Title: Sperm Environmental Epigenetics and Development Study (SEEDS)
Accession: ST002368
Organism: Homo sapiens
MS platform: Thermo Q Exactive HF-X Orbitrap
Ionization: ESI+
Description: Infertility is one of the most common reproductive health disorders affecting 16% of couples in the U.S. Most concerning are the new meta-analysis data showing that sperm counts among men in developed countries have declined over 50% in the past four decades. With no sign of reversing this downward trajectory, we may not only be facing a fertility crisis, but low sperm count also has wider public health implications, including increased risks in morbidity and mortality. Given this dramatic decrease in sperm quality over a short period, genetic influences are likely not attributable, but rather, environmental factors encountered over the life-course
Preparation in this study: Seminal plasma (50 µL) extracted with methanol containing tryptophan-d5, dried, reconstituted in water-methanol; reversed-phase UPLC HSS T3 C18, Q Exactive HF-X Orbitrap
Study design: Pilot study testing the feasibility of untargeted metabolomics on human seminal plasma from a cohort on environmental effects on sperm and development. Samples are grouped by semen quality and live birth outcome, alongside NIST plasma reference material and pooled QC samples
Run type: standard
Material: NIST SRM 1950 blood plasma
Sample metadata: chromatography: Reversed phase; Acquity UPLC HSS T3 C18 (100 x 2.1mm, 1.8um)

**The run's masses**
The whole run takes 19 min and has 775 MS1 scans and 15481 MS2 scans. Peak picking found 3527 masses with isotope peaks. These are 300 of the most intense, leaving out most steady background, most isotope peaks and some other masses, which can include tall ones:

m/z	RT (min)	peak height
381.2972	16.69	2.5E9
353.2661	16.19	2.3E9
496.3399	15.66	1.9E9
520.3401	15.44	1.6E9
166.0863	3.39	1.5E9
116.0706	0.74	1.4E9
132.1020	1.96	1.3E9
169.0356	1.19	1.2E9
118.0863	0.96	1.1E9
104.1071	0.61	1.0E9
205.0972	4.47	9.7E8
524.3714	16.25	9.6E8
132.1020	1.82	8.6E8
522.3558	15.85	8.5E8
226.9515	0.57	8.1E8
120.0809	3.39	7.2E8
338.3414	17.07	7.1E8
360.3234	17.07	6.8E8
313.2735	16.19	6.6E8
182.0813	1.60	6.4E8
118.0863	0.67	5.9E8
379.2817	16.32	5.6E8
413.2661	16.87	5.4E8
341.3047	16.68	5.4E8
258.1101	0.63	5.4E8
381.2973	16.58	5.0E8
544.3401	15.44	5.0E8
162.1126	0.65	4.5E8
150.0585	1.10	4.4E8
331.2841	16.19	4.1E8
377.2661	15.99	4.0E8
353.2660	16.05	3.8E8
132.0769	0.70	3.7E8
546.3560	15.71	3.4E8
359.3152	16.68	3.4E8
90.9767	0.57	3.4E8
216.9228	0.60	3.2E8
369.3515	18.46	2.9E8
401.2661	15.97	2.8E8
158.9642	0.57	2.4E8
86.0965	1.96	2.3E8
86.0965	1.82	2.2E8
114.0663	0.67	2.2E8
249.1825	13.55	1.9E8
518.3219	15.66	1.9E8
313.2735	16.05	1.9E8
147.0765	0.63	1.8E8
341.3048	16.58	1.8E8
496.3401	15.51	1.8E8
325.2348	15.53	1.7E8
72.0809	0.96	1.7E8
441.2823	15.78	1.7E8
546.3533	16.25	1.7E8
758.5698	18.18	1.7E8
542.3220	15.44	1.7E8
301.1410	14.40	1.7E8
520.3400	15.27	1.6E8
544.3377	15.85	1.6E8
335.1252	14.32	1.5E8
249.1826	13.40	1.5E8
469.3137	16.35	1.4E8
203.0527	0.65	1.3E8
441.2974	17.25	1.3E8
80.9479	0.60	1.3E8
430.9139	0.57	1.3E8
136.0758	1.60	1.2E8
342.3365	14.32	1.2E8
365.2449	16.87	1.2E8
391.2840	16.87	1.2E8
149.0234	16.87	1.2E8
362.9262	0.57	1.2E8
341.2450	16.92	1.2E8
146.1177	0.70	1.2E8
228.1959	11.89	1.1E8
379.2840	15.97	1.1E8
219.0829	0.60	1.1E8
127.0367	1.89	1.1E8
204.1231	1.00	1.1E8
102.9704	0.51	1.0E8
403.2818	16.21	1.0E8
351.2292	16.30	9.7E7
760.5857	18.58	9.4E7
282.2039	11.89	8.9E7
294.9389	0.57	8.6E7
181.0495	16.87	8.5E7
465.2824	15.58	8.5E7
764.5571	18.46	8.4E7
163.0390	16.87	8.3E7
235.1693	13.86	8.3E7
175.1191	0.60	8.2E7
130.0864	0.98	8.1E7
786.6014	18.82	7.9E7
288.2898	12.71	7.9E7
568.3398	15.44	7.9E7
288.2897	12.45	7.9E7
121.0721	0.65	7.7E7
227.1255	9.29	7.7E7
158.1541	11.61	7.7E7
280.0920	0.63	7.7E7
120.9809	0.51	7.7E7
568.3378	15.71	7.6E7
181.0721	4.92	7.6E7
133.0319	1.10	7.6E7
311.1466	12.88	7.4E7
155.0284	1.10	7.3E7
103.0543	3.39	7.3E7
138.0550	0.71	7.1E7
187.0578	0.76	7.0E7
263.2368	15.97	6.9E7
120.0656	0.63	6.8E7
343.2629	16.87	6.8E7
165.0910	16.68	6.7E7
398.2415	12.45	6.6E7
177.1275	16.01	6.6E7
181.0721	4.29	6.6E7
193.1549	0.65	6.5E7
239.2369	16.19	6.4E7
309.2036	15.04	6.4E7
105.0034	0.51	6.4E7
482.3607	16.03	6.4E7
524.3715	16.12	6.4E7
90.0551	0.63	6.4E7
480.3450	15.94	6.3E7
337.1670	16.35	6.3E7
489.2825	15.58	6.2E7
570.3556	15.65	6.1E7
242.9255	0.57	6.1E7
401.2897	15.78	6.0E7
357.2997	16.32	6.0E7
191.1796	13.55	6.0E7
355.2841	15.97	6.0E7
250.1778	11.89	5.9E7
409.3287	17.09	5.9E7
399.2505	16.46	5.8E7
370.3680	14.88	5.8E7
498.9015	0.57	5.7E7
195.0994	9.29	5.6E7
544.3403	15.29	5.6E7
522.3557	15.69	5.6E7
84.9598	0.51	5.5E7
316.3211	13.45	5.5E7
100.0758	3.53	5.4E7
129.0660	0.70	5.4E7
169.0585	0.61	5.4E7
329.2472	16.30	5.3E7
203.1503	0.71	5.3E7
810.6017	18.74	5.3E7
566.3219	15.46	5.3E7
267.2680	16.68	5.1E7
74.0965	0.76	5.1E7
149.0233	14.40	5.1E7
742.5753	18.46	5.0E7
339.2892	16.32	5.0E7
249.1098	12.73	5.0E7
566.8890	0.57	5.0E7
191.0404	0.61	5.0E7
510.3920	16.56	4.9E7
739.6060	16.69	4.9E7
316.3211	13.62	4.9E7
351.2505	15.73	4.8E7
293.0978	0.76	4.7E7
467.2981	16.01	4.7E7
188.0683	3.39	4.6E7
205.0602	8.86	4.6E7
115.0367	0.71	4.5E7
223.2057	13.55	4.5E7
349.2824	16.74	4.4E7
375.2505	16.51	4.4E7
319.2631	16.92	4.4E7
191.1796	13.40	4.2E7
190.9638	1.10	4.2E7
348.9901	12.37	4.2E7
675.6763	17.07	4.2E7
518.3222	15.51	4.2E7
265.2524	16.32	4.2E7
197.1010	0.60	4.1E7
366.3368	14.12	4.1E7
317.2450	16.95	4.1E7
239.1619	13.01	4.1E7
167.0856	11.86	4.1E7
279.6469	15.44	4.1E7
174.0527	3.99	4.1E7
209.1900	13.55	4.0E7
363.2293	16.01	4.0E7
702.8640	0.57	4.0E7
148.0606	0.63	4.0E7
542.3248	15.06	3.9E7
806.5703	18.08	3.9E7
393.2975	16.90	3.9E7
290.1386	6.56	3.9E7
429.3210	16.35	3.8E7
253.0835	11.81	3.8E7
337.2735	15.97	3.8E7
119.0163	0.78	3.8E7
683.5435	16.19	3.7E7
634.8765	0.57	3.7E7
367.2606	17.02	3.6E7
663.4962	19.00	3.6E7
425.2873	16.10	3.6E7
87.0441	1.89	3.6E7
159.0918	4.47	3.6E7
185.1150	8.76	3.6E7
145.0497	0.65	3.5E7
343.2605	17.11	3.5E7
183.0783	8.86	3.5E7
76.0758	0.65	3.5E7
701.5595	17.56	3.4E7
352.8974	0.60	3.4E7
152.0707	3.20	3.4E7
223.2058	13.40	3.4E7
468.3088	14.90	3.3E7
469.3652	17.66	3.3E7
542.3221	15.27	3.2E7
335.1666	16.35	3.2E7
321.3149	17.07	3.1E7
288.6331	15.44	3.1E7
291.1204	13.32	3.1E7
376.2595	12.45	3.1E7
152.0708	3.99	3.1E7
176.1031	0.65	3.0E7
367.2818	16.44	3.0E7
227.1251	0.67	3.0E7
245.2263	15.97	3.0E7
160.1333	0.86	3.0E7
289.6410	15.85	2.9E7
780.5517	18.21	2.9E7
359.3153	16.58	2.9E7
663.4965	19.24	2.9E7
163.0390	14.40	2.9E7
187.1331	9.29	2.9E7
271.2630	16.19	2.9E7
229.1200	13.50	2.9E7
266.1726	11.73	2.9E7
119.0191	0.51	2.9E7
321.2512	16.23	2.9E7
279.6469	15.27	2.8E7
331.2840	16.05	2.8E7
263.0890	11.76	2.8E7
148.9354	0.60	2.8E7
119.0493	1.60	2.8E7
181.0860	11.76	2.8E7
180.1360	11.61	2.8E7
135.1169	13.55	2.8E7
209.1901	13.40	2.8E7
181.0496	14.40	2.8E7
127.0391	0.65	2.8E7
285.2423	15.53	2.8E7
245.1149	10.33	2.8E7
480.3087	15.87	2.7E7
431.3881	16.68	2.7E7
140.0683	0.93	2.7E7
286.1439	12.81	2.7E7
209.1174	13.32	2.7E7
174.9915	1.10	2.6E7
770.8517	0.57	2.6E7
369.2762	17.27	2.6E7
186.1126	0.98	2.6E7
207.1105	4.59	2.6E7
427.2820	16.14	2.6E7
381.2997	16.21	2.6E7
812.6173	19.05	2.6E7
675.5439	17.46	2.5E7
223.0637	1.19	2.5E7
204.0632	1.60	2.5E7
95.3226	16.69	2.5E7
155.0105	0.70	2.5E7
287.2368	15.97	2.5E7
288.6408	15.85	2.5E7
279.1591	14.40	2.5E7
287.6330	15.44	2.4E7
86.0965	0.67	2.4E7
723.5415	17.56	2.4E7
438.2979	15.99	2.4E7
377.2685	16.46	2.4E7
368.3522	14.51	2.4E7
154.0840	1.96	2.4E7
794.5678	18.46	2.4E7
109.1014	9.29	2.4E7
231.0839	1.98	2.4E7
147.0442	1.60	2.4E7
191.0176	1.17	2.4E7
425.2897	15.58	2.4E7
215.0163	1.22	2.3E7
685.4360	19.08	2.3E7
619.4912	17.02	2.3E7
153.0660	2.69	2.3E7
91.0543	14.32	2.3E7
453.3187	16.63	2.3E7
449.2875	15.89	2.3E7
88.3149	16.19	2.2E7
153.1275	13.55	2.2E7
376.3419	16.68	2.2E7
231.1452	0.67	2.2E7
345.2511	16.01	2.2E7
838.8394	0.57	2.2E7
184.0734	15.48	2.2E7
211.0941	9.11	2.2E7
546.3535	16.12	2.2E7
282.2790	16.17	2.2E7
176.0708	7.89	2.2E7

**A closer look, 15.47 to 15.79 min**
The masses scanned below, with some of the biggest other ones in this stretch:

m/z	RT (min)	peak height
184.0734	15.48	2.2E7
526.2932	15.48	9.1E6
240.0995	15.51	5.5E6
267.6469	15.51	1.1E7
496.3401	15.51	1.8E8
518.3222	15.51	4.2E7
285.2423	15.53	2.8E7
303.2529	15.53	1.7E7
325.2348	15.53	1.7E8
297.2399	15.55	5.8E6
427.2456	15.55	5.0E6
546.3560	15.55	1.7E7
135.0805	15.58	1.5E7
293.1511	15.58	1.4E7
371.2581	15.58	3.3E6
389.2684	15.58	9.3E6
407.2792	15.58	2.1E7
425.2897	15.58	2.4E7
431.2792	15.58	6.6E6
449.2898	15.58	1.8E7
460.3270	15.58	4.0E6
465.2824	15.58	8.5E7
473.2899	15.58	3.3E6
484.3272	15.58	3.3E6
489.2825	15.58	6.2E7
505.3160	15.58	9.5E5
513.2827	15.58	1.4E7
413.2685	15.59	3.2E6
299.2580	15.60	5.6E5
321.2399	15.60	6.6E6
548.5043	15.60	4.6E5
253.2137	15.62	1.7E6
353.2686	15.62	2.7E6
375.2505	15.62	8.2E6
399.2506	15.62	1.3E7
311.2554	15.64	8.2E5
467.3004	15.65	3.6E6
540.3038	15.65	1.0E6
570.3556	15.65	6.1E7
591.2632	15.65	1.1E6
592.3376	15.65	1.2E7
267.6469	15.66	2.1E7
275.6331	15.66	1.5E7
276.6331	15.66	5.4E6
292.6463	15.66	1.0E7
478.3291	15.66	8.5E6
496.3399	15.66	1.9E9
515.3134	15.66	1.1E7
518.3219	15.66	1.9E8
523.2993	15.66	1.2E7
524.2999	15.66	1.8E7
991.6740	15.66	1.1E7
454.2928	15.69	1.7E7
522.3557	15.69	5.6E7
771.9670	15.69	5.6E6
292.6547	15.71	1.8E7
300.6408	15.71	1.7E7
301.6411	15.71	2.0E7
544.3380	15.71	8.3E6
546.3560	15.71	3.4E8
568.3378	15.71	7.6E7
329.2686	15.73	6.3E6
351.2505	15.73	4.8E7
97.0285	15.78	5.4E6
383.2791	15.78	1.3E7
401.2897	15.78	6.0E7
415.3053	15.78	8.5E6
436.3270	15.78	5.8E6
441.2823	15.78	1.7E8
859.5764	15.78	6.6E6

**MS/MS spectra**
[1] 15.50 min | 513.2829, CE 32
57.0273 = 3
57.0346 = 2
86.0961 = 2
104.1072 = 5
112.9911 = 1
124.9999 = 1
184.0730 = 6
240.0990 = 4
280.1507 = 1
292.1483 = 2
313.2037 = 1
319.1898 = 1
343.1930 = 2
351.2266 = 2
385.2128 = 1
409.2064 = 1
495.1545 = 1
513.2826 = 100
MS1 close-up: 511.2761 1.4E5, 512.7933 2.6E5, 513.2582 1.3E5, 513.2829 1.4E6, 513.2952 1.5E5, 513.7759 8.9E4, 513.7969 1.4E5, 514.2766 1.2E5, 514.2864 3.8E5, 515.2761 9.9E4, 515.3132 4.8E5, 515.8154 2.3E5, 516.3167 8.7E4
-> Low-mass fragments fit 104.1072 C5H14NO+, 86.0961 C5H12N+. Possible markers: 104.1072 (choline).

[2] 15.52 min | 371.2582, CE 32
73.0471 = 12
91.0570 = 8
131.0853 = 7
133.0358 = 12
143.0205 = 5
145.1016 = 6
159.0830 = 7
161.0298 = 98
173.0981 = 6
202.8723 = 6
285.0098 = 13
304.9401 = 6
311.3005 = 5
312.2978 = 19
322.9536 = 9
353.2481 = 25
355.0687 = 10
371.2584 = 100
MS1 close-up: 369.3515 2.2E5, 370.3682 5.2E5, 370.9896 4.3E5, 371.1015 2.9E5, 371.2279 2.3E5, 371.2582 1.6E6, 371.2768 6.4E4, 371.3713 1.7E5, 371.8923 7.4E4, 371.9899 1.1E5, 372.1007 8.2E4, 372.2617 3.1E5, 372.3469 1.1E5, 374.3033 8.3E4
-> Composition C24H35O3+; not identified further. This scan alone may not settle the call. Some main peaks are unassigned, so the spectrum may be mixed.

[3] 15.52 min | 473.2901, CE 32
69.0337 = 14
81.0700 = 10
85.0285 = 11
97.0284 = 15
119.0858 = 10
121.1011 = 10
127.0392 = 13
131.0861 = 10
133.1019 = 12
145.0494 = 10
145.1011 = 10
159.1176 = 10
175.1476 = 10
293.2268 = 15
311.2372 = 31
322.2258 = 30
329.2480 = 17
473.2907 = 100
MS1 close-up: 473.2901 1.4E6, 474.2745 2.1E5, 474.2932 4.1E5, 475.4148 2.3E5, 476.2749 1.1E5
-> Composition C28H41O6+; not identified further. This scan alone may not settle the call.
Peak formulas, by exact mass: m/z 69.0337 C4H5O+; m/z 81.0700 C6H9+; m/z 85.0285 C4H5O2+; m/z 97.0284 C5H5O2+; m/z 119.0858 C9H11+; m/z 121.1011 C9H13+; m/z 127.0392 C6H7O3+; m/z 131.0861 C10H11+; m/z 133.1019 C10H13+; m/z 145.0494 C6H9O4+; m/z 145.1011 C11H13+; m/z 159.1176 C12H15+; m/z 175.1476 C13H19+; m/z 293.2268 C22H29+; m/z 311.2372 C22H31O+; m/z 329.2480 C22H33O2+; m/z 473.2907 precursor

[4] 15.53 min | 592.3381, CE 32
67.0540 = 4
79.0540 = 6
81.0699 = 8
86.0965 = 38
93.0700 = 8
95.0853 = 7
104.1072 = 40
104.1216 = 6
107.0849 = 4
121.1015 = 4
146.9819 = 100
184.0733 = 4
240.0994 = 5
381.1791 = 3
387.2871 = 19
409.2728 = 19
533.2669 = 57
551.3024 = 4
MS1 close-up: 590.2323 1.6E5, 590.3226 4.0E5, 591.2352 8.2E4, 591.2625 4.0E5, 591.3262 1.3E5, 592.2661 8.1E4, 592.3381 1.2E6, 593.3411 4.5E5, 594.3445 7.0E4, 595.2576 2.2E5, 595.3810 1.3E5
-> Probably LPC 22:5, C30H52NO7P, as [M+Na]+.
Peak formulas, by exact mass: m/z 67.0540 C5H7+; m/z 79.0540 C6H7+; m/z 81.0699 C6H9+; m/z 86.0965 C5H12N+; m/z 93.0700 C7H9+; m/z 95.0853 C7H11+; m/z 104.1072 C5H14NO+; m/z 107.0849 C8H11+; m/z 146.9819 C2H5NaO4P+; m/z 387.2871 C23H40NaO3+

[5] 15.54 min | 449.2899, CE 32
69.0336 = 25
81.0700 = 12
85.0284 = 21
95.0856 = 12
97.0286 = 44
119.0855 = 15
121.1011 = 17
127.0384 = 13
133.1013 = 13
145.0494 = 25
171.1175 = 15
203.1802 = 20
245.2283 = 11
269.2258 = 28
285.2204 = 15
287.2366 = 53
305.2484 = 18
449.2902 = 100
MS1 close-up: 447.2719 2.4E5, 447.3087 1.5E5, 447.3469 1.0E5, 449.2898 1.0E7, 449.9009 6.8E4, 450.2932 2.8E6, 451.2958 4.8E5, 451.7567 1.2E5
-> Composition C26H41O6+; not identified further.
Peak formulas, by exact mass: m/z 69.0336 C4H5O+; m/z 81.0700 C6H9+; m/z 85.0284 C4H5O2+; m/z 95.0856 C7H11+; m/z 97.0286 C5H5O2+; m/z 119.0855 C9H11+; m/z 121.1011 C9H13+; m/z 127.0384 C6H7O3+; m/z 133.1013 C10H13+; m/z 145.0494 C6H9O4+; m/z 171.1175 C13H15+; m/z 203.1802 C15H23+; m/z 269.2258 C20H29+; m/z 287.2366 C20H31O+; m/z 305.2484 C20H33O2+; m/z 449.2902 precursor

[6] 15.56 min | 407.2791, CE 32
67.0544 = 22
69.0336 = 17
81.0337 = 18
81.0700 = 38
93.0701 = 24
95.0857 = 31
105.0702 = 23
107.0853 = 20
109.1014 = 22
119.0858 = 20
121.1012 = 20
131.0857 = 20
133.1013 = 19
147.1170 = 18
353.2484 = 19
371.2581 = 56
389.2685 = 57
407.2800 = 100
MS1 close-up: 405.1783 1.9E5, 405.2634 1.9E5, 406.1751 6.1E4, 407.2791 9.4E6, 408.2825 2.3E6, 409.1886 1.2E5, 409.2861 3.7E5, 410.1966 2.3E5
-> Composition C24H39O5+; not identified further. Class: Steroids and steroid derivatives.
Peak formulas, by exact mass: m/z 67.0544 C5H7+; m/z 69.0336 C4H5O+; m/z 81.0337 C5H5O+; m/z 81.0700 C6H9+; m/z 93.0701 C7H9+; m/z 95.0857 C7H11+; m/z 105.0702 C8H9+; m/z 107.0853 C8H11+; m/z 109.1014 C8H13+; m/z 119.0858 C9H11+; m/z 121.1012 C9H13+; m/z 131.0857 C10H11+; m/z 133.1013 C10H13+; m/z 147.1170 C11H15+; m/z 353.2484 C24H33O2+ (loss of 3 H2O); m/z 371.2581 C24H35O3+ (loss of 2 H2O); m/z 389.2685 C24H37O4+ (loss of H2O); m/z 407.2800 precursor

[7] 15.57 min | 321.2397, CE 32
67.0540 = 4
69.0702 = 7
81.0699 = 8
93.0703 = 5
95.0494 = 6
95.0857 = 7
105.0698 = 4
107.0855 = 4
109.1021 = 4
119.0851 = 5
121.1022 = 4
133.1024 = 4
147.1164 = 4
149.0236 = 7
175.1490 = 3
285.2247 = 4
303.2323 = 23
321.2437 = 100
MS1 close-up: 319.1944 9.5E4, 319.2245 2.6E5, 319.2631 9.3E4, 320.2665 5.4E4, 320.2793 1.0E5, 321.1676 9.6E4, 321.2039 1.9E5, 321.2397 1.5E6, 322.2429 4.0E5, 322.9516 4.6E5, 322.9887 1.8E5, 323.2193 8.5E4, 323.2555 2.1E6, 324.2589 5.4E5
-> Low-mass fragments fit 119.0851 C9H11+, 107.0855 C8H11+, 105.0698 C8H9+, 95.0857 C7H11+, 95.0494 C6H7O+, 93.0703 C7H9+, 81.0699 C6H9+, 69.0702 C5H9+, 67.0540 C5H7+.

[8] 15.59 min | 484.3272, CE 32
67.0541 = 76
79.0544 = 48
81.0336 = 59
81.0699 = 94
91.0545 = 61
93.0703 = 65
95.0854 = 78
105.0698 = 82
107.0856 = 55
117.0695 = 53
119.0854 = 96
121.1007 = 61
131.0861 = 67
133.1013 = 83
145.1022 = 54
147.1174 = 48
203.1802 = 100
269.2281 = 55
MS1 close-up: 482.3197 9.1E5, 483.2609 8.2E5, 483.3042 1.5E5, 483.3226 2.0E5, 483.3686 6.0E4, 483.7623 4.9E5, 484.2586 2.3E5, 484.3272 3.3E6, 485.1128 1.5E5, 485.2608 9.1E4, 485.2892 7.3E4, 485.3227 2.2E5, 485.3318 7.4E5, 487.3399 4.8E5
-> Likely formula C26H42O7 ([M+NH4]+, ion C26H46NO7+).
Peak formulas, by exact mass: m/z 67.0541 C5H7+; m/z 79.0544 C6H7+; m/z 81.0336 C5H5O+; m/z 81.0699 C6H9+; m/z 91.0545 C7H7+; m/z 93.0703 C7H9+; m/z 95.0854 C7H11+; m/z 105.0698 C8H9+; m/z 107.0856 C8H11+; m/z 117.0695 C9H9+; m/z 119.0854 C9H11+; m/z 121.1007 C9H13+; m/z 131.0861 C10H11+; m/z 133.1013 C10H13+; m/z 145.1022 C11H13+; m/z 147.1174 C11H15+; m/z 203.1802 C15H23+

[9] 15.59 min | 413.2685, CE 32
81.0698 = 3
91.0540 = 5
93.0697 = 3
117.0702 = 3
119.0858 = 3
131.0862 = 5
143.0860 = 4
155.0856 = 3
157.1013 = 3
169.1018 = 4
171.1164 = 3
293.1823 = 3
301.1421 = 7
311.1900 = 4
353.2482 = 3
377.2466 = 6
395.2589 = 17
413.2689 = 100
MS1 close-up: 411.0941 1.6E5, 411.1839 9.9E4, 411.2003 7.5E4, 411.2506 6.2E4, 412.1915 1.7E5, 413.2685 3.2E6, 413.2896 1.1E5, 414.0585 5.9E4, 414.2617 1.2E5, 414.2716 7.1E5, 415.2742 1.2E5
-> Best ion formula, uncertain: C26H37O4+.
Peak formulas, by exact mass: m/z 81.0698 C6H9+; m/z 91.0540 C7H7+; m/z 93.0697 C7H9+; m/z 117.0702 C9H9+; m/z 119.0858 C9H11+; m/z 131.0862 C10H11+; m/z 143.0860 C11H11+; m/z 155.0856 C12H11+; m/z 157.1013 C12H13+; m/z 169.1018 C13H13+; m/z 171.1164 C13H15+; m/z 353.2482 C24H33O2+ (loss of C2H4O2); m/z 377.2466 C26H33O2+ (loss of 2 H2O); m/z 395.2589 C26H35O3+ (loss of H2O); m/z 413.2689 precursor

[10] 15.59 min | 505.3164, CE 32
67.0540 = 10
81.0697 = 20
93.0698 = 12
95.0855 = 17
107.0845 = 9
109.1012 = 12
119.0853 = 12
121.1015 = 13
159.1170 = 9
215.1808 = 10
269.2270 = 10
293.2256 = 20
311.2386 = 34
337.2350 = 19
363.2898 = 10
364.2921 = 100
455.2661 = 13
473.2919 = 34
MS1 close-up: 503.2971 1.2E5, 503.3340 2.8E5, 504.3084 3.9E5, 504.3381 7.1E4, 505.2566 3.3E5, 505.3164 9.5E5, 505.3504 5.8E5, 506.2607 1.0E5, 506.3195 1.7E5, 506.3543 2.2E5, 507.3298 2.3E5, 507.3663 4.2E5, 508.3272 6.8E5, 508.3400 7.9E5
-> Best ion formula, uncertain: C29H45O7+. This spectrum alone may not be enough to confirm it.

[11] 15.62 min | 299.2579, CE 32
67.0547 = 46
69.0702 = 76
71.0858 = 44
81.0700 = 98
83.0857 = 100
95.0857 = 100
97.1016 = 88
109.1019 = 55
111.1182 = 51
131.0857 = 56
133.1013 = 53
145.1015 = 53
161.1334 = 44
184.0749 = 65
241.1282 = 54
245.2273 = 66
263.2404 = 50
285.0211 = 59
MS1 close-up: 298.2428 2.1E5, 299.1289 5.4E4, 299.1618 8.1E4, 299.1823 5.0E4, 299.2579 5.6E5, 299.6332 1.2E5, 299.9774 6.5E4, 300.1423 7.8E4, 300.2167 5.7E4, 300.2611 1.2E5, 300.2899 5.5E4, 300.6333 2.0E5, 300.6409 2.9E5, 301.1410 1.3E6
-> Precursor loses 3 H2O to 245.2273. Low-mass fragments fit 97.1016 C7H13+, 95.0857 C7H11+, 83.0857 C6H11+, 81.0700 C6H9+, 71.0858 C5H11+, 69.0702 C5H9+, 67.0547 C5H7+.

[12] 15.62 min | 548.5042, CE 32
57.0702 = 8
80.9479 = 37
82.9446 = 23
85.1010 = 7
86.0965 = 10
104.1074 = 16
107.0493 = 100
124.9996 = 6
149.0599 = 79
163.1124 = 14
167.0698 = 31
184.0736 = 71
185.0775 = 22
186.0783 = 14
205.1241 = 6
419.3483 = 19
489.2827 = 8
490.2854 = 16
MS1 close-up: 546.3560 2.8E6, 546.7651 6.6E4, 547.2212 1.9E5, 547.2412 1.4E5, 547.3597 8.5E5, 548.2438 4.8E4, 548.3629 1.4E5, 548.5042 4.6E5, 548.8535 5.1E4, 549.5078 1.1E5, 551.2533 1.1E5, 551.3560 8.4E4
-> Low-mass fragments fit 163.1124 C11H15O+, 107.0493 C7H7O+, 104.1074 C5H14NO+, 86.0965 C5H12N+, 85.1010 C6H13+, 57.0702 C4H9+. Possible markers: 104.1074 (choline).

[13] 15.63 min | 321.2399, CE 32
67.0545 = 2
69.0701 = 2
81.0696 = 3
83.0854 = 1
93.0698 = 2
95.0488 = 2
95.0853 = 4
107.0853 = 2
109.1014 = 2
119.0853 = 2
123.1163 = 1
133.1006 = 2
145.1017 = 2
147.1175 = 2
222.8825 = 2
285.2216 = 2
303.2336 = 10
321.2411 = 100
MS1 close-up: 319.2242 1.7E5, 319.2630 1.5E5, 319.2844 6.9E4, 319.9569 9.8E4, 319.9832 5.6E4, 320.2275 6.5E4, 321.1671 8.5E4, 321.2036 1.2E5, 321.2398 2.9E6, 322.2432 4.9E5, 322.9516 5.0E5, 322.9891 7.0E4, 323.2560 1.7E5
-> Composition C18H34NaO3+; not identified further. This ion alone may not settle the call.
Peak formulas, by exact mass: m/z 67.0545 C5H7+; m/z 69.0701 C5H9+; m/z 81.0696 C6H9+; m/z 83.0854 C6H11+; m/z 93.0698 C7H9+; m/z 95.0488 C6H7O+; m/z 95.0853 C7H11+; m/z 107.0853 C8H11+; m/z 109.1014 C8H13+; m/z 119.0853 C9H11+; m/z 123.1163 C9H15+; m/z 133.1006 C10H13+; m/z 145.1017 C11H13+; m/z 147.1175 C11H15+; m/z 321.2411 precursor

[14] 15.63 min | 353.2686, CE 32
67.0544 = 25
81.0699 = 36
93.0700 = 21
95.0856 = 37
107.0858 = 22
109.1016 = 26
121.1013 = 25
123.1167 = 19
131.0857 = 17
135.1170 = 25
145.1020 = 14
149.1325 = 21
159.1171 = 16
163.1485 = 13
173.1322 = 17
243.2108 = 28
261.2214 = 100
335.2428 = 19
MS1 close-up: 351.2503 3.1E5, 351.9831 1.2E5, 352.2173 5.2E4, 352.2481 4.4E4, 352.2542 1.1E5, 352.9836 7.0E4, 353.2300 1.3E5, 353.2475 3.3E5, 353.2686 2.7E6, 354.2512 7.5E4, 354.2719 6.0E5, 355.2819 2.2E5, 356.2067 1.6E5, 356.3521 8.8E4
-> A weak lead: MG 18:3, C21H36O4, [M+H]+.
Peak formulas, by exact mass: m/z 67.0544 C5H7+; m/z 81.0699 C6H9+; m/z 93.0700 C7H9+; m/z 95.0856 C7H11+; m/z 107.0858 C8H11+; m/z 109.1016 C8H13+; m/z 121.1013 C9H13+; m/z 123.1167 C9H15+; m/z 131.0857 C10H11+; m/z 135.1170 C10H15+; m/z 145.1020 C11H13+; m/z 149.1325 C11H17+; m/z 159.1171 C12H15+; m/z 163.1485 C12H19+; m/z 173.1322 C13H17+; m/z 243.2108 C18H27+; m/z 261.2214 C18H29O+ (loss of C3H8O3)

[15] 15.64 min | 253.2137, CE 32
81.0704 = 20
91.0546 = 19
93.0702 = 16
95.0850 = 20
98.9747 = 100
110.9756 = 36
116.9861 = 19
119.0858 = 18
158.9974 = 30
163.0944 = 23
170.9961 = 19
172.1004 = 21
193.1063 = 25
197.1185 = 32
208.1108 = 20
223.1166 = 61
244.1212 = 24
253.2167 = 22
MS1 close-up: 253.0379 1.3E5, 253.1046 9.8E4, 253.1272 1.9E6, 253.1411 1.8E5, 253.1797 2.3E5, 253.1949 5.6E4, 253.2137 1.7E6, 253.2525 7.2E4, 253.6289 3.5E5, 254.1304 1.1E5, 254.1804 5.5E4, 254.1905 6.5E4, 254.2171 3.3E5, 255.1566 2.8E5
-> No confident match or formula. The spectrum may be mixed.

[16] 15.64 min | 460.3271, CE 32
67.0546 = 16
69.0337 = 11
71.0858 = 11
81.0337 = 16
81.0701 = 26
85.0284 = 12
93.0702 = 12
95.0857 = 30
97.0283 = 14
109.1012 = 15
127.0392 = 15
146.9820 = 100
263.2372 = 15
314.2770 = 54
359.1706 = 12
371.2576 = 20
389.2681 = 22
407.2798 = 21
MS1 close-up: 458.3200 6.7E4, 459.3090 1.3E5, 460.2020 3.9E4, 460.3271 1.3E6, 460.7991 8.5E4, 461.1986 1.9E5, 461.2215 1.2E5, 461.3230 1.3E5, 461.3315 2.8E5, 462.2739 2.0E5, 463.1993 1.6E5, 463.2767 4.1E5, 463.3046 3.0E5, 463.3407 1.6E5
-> Best ion formula, uncertain: C24H46NO7+.
Structure candidates for C24H42O7 [M+NH4]+, most likely first: CC(CCOC(=O)CCC(=O)O)CCC1(C)C(C)CCC2(C)C1CC(O)C(O)C2(C)O: 34%; none of these: 66%
Peak formulas, by exact mass: m/z 67.0546 C5H7+; m/z 69.0337 C4H5O+; m/z 71.0858 C5H11+; m/z 81.0337 C5H5O+; m/z 81.0701 C6H9+; m/z 85.0284 C4H5O2+; m/z 93.0702 C7H9+; m/z 95.0857 C7H11+; m/z 97.0283 C5H5O2+; m/z 109.1012 C8H13+; m/z 127.0392 C6H7O3+; m/z 263.2372 C18H31O+; m/z 371.2576 C24H35O3+; m/z 389.2681 C24H37O4+; m/z 407.2798 C24H39O5+ (loss of 2 H2O + NH3)

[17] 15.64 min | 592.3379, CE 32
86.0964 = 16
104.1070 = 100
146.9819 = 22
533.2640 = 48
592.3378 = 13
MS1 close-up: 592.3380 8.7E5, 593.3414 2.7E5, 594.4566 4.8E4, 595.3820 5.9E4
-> A weak lead: LPC 22:5, C30H52NO7P, [M+Na]+.
Peak formulas, by exact mass: m/z 86.0964 C5H12N+; m/z 104.1070 C5H14NO+; m/z 146.9819 C2H5NaO4P+; m/z 533.2640 C27H43NaO7P+ (loss of C3H9N); m/z 592.3378 precursor

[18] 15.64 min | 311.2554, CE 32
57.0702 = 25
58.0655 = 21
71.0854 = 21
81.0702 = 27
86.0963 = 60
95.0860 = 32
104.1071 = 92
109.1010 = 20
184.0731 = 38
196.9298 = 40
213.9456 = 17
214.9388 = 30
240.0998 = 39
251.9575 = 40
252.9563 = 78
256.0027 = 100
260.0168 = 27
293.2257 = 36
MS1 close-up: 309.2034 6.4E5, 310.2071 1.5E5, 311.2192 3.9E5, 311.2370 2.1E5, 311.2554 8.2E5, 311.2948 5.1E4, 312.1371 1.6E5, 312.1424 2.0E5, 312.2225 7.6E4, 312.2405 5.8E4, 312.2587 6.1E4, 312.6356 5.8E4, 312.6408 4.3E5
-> Low-mass fragments fit 109.1010 C8H13+, 104.1071 C5H14NO+, 95.0860 C7H11+, 86.0963 C5H12N+, 81.0702 C6H9+, 71.0854 C5H11+, 58.0655 C3H8N+, 57.0702 C4H9+. Possible markers: 104.1071 (choline).

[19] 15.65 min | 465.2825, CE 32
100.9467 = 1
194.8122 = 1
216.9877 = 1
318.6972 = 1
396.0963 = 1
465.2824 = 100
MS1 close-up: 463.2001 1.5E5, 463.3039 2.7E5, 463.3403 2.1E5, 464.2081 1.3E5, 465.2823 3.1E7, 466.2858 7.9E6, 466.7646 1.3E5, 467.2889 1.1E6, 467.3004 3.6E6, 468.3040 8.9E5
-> Comes out with scan 16, and together they fit one molecule, C24H42O7, as [M+NH4]+ there and [M+Na]+ here. That would make the ion C24H42NaO7+.

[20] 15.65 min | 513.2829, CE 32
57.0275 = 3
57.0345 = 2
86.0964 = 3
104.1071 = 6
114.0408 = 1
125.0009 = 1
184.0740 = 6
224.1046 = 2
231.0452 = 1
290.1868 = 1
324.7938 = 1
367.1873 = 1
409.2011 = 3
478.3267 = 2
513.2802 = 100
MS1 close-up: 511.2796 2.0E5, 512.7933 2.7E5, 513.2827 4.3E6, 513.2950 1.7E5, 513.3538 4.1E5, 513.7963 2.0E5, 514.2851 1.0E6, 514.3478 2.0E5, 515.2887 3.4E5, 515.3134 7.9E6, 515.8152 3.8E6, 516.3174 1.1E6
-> Low-mass fragments fit 104.1071 C5H14NO+, 86.0964 C5H12N+. Possible markers: 104.1071 (choline).

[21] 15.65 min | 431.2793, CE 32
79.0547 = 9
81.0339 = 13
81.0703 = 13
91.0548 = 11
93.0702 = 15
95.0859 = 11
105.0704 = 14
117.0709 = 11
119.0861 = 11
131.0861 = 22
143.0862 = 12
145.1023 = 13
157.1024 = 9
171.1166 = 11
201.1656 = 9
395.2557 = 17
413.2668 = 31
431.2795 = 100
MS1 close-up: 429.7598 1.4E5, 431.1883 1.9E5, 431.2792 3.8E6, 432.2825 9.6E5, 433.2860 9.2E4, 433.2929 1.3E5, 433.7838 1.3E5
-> Appears at about the same time as scan 8, and together they fit one molecule, C26H42O7, as [M+NH4]+ there and [M+H-2H2O]+ here. So this ion is probably C26H39O5+.
Peak formulas, by exact mass: m/z 79.0547 C6H7+; m/z 81.0339 C5H5O+; m/z 81.0703 C6H9+; m/z 91.0548 C7H7+; m/z 93.0702 C7H9+; m/z 95.0859 C7H11+; m/z 105.0704 C8H9+; m/z 117.0709 C9H9+; m/z 119.0861 C9H11+; m/z 131.0861 C10H11+; m/z 143.0862 C11H11+; m/z 171.1166 C13H15+; m/z 431.2795 precursor

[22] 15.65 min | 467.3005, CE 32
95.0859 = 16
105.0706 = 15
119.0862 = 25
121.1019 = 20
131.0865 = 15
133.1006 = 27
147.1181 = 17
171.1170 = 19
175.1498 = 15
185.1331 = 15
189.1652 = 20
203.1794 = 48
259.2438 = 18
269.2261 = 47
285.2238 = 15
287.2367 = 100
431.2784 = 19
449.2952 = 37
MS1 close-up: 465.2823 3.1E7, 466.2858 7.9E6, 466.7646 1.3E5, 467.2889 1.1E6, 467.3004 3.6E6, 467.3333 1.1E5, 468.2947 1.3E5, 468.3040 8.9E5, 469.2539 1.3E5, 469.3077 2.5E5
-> Precursor loses C6H12O6 to 287.2367. Low-mass fragments fit 171.1170 C13H15+, 119.0862 C9H11+, 105.0706 C8H9+, 95.0859 C7H11+.

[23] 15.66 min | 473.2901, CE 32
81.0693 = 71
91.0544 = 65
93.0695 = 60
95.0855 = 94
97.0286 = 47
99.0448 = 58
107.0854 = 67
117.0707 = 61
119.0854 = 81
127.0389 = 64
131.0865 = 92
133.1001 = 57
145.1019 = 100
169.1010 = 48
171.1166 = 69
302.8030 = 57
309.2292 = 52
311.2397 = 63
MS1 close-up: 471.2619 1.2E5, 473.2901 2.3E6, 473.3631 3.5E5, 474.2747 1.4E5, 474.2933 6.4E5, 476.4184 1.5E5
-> Best ion formula, uncertain: C28H41O6+.
Peak formulas, by exact mass: m/z 81.0693 C6H9+; m/z 91.0544 C7H7+; m/z 93.0695 C7H9+; m/z 95.0855 C7H11+; m/z 97.0286 C5H5O2+; m/z 99.0448 C5H7O2+; m/z 107.0854 C8H11+; m/z 117.0707 C9H9+; m/z 119.0854 C9H11+; m/z 127.0389 C6H7O3+; m/z 131.0865 C10H11+; m/z 145.1019 C11H13+; m/z 169.1010 C13H13+; m/z 171.1166 C13H15+

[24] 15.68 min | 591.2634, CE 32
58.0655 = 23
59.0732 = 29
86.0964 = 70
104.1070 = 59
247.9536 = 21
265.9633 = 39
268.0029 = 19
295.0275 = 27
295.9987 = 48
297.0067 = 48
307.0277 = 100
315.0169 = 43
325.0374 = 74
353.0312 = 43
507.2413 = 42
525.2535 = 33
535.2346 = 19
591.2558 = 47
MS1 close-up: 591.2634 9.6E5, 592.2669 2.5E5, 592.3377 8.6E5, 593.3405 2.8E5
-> Low-mass fragments fit 104.1070 C5H14NO+, 86.0964 C5H12N+, 58.0655 C3H8N+. Possible markers: 104.1070 (choline).

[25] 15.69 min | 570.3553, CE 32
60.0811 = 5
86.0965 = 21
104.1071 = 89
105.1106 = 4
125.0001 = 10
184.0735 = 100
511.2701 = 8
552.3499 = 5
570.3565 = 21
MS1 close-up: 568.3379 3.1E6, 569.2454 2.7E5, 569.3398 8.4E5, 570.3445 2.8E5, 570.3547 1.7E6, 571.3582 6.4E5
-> Elutes with scan 4, and together they fit one molecule, C30H52NO7P, as [M+Na]+ there and [M+H]+ here. That would make the ion C30H53NO7P+.
Peak formulas, by exact mass: m/z 60.0811 C3H10N+; m/z 86.0965 C5H12N+; m/z 104.1071 C5H14NO+; m/z 125.0001 C2H6O4P+; m/z 184.0735 C5H15NO4P+; m/z 570.3565 precursor

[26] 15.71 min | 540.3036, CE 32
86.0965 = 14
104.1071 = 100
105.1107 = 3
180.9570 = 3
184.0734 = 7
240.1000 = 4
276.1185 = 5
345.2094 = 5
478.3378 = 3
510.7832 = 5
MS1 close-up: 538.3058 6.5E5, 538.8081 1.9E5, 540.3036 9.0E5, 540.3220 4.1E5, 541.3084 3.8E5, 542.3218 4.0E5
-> Low-mass fragments fit 104.1071 C5H14NO+, 86.0965 C5H12N+. Possible markers: 104.1071 (choline).

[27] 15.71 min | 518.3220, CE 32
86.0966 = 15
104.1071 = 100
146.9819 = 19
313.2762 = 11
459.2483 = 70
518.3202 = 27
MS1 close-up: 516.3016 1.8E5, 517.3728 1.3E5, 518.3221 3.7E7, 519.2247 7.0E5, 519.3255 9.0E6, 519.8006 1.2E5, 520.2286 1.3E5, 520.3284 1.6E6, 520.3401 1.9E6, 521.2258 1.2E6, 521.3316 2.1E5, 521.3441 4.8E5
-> C24H50NO7P, seen as [M+Na]+: LPC 16:0. Belongs to lysophosphatidylcholine.
Peak formulas, by exact mass: m/z 86.0966 C5H12N+; m/z 104.1071 C5H14NO+; m/z 146.9819 C2H5NaO4P+; m/z 313.2762 C22H35N+•; m/z 459.2483 C21H41NaO7P+ (loss of C3H9N); m/z 518.3202 precursor

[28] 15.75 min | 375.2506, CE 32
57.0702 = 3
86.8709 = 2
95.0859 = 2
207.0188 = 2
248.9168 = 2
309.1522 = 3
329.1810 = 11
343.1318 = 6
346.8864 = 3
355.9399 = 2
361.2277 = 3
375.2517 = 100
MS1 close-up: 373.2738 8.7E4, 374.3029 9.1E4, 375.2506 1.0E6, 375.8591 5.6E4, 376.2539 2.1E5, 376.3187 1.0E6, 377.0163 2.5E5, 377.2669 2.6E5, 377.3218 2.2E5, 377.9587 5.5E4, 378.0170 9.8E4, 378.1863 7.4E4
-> Elutes with scan 14, and the two masses fit one molecule, C21H36O4, as [M+H]+ there and [M+Na]+ here. The ion is then C21H36NaO4+.

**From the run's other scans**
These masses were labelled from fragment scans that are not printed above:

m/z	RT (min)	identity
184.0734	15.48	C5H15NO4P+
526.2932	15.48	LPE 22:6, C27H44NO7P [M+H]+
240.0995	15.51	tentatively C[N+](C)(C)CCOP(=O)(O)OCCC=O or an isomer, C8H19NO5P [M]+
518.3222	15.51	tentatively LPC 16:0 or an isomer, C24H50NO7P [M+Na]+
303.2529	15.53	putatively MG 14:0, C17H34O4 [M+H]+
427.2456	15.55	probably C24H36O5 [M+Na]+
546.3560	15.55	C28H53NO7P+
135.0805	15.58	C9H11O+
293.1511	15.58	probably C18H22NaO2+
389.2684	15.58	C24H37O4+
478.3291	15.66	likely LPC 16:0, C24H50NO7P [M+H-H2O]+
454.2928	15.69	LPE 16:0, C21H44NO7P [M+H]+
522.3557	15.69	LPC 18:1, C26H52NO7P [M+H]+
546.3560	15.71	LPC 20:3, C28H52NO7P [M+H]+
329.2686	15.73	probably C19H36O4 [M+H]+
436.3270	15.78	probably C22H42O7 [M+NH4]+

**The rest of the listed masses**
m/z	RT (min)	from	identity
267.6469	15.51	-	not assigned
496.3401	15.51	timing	probably [M+H]+ of the molecule that gives 518.3222 (tentatively LPC 16:0 or an isomer)
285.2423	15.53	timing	probably [M+H-H2O]+ of the molecule that gives 303.2529 (putatively MG 14:0)
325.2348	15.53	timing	probably [M+Na]+ of the molecule that gives 303.2529 (putatively MG 14:0)
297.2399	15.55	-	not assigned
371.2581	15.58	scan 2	probably C24H35O3+ (the spectrum may be mixed)
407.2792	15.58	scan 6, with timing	probably [M+H-2H2O]+ of the molecule that gives 460.3270 (tentatively C24H42O7)
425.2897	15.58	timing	probably [M+H-H2O]+ of the molecule that gives 460.3270 (tentatively C24H42O7)
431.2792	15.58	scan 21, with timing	probably [M+H-2H2O]+ of the molecule that gives 484.3272 (C26H42O7)
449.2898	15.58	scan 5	C26H41O6+
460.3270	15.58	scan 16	tentatively C24H46NO7+, which with 465.2824, 425.2897 and 407.2792 fits [M+NH4]+ of C24H42O7
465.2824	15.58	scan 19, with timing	probably [M+Na]+ of the molecule that gives 460.3270 (tentatively C24H42O7)
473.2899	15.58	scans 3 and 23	probably C28H41O6+
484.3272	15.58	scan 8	probably C26H42O7 [M+NH4]+
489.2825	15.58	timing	probably [M+Na]+ of the molecule that gives 484.3272 (C26H42O7)
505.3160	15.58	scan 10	tentatively C29H45O7+
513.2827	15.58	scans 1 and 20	not assigned
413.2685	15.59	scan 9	tentatively C26H37O4+
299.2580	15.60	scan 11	not assigned
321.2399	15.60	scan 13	probably C18H34NaO3+
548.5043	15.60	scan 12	not assigned
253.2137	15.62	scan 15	not assigned
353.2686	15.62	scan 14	tentatively MG 18:3, C21H36O4 [M+H]+
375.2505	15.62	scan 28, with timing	probably [M+Na]+ of the molecule that gives 353.2686 (tentatively MG 18:3)
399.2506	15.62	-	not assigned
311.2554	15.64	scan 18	not assigned
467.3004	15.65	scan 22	not assigned
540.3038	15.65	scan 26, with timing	probably [M+2Na-H]+ of the molecule that gives 518.3219 (putatively LPC 16:0)
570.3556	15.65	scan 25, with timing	probably [M+H]+ of the molecule that gives 592.3376 (likely LPC 22:5)
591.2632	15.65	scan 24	not assigned
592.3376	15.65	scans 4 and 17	likely LPC 22:5, C30H52NO7P [M+Na]+
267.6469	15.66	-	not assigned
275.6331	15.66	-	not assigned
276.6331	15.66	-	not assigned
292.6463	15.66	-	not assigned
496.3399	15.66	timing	probably [M+H]+ of the molecule that gives 518.3219 (putatively LPC 16:0)
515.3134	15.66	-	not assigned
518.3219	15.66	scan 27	putatively LPC 16:0, C24H50NO7P [M+Na]+
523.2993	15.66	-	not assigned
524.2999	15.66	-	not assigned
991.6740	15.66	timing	probably [2M+H]+ of the molecule that gives 518.3219 (putatively LPC 16:0)
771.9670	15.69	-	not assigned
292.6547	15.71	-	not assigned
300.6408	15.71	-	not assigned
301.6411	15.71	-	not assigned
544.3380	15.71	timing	probably [M+Na]+ of the molecule that gives 522.3557 (LPC 18:1)
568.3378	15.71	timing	probably [M+Na]+ of the molecule that gives 546.3560 (LPC 20:3)
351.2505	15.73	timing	probably [M+Na]+ of the molecule that gives 329.2686 (C19H36O4)
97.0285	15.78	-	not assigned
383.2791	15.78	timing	probably [M+H-2H2O]+ of the molecule that gives 436.3270 (C22H42O7)
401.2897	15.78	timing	probably [M+H-H2O]+ of the molecule that gives 436.3270 (C22H42O7)
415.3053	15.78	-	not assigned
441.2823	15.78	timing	probably [M+Na]+ of the molecule that gives 436.3270 (C22H42O7)
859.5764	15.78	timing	probably [2M+Na]+ of the molecule that gives 436.3270 (C22H42O7)

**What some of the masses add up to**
- At 15.51 min, 2 masses probably come from one molecule, tentatively LPC 16:0 or an isomer (C24H50NO7P): 518.3222 [M+Na]+ and 496.3401 [M+H]+.
- At 15.53 min, 3 masses probably come from one molecule, putatively MG 14:0 (C17H34O4): 303.2529 [M+H]+, 325.2348 [M+Na]+ and 285.2423 [M+H-H2O]+.
- At 15.58 min, 3 masses probably come from one molecule, C26H42O7: 484.3272 [M+NH4]+, 489.2825 [M+Na]+ and 431.2792 [M+H-2H2O]+.
- At 15.58 min, 4 masses probably come from one molecule, C24H42O7: 460.3270 [M+NH4]+, 465.2824 [M+Na]+, 425.2897 [M+H-H2O]+ and 407.2792 [M+H-2H2O]+.
- At 15.62 min, 2 masses probably come from one molecule, tentatively MG 18:3 (C21H36O4): 353.2686 [M+H]+ and 375.2505 [M+Na]+.
- At 15.65 min, 2 masses probably come from one molecule, likely LPC 22:5 (C30H52NO7P): 592.3376 [M+Na]+ and 570.3556 [M+H]+.
- At 15.66 min, 4 masses probably come from one molecule, putatively LPC 16:0 (C24H50NO7P): 518.3219 [M+Na]+, 496.3399 [M+H]+, 540.3038 [M+2Na-H]+ and 991.6740 [2M+H]+.
- At 15.69 min, 2 masses probably come from one molecule, LPC 18:1 (C26H52NO7P): 522.3557 [M+H]+ and 544.3380 [M+Na]+.
- At 15.71 min, 2 masses probably come from one molecule, LPC 20:3 (C28H52NO7P): 546.3560 [M+H]+ and 568.3378 [M+Na]+.
- At 15.73 min, 2 masses probably come from one molecule, C19H36O4: 329.2686 [M+H]+ and 351.2505 [M+Na]+.
- At 15.78 min, 5 masses probably come from one molecule, C22H42O7: 436.3270 [M+NH4]+, 441.2823 [M+Na]+, 401.2897 [M+H-H2O]+, 383.2791 [M+H-2H2O]+ and 859.5764 [2M+Na]+.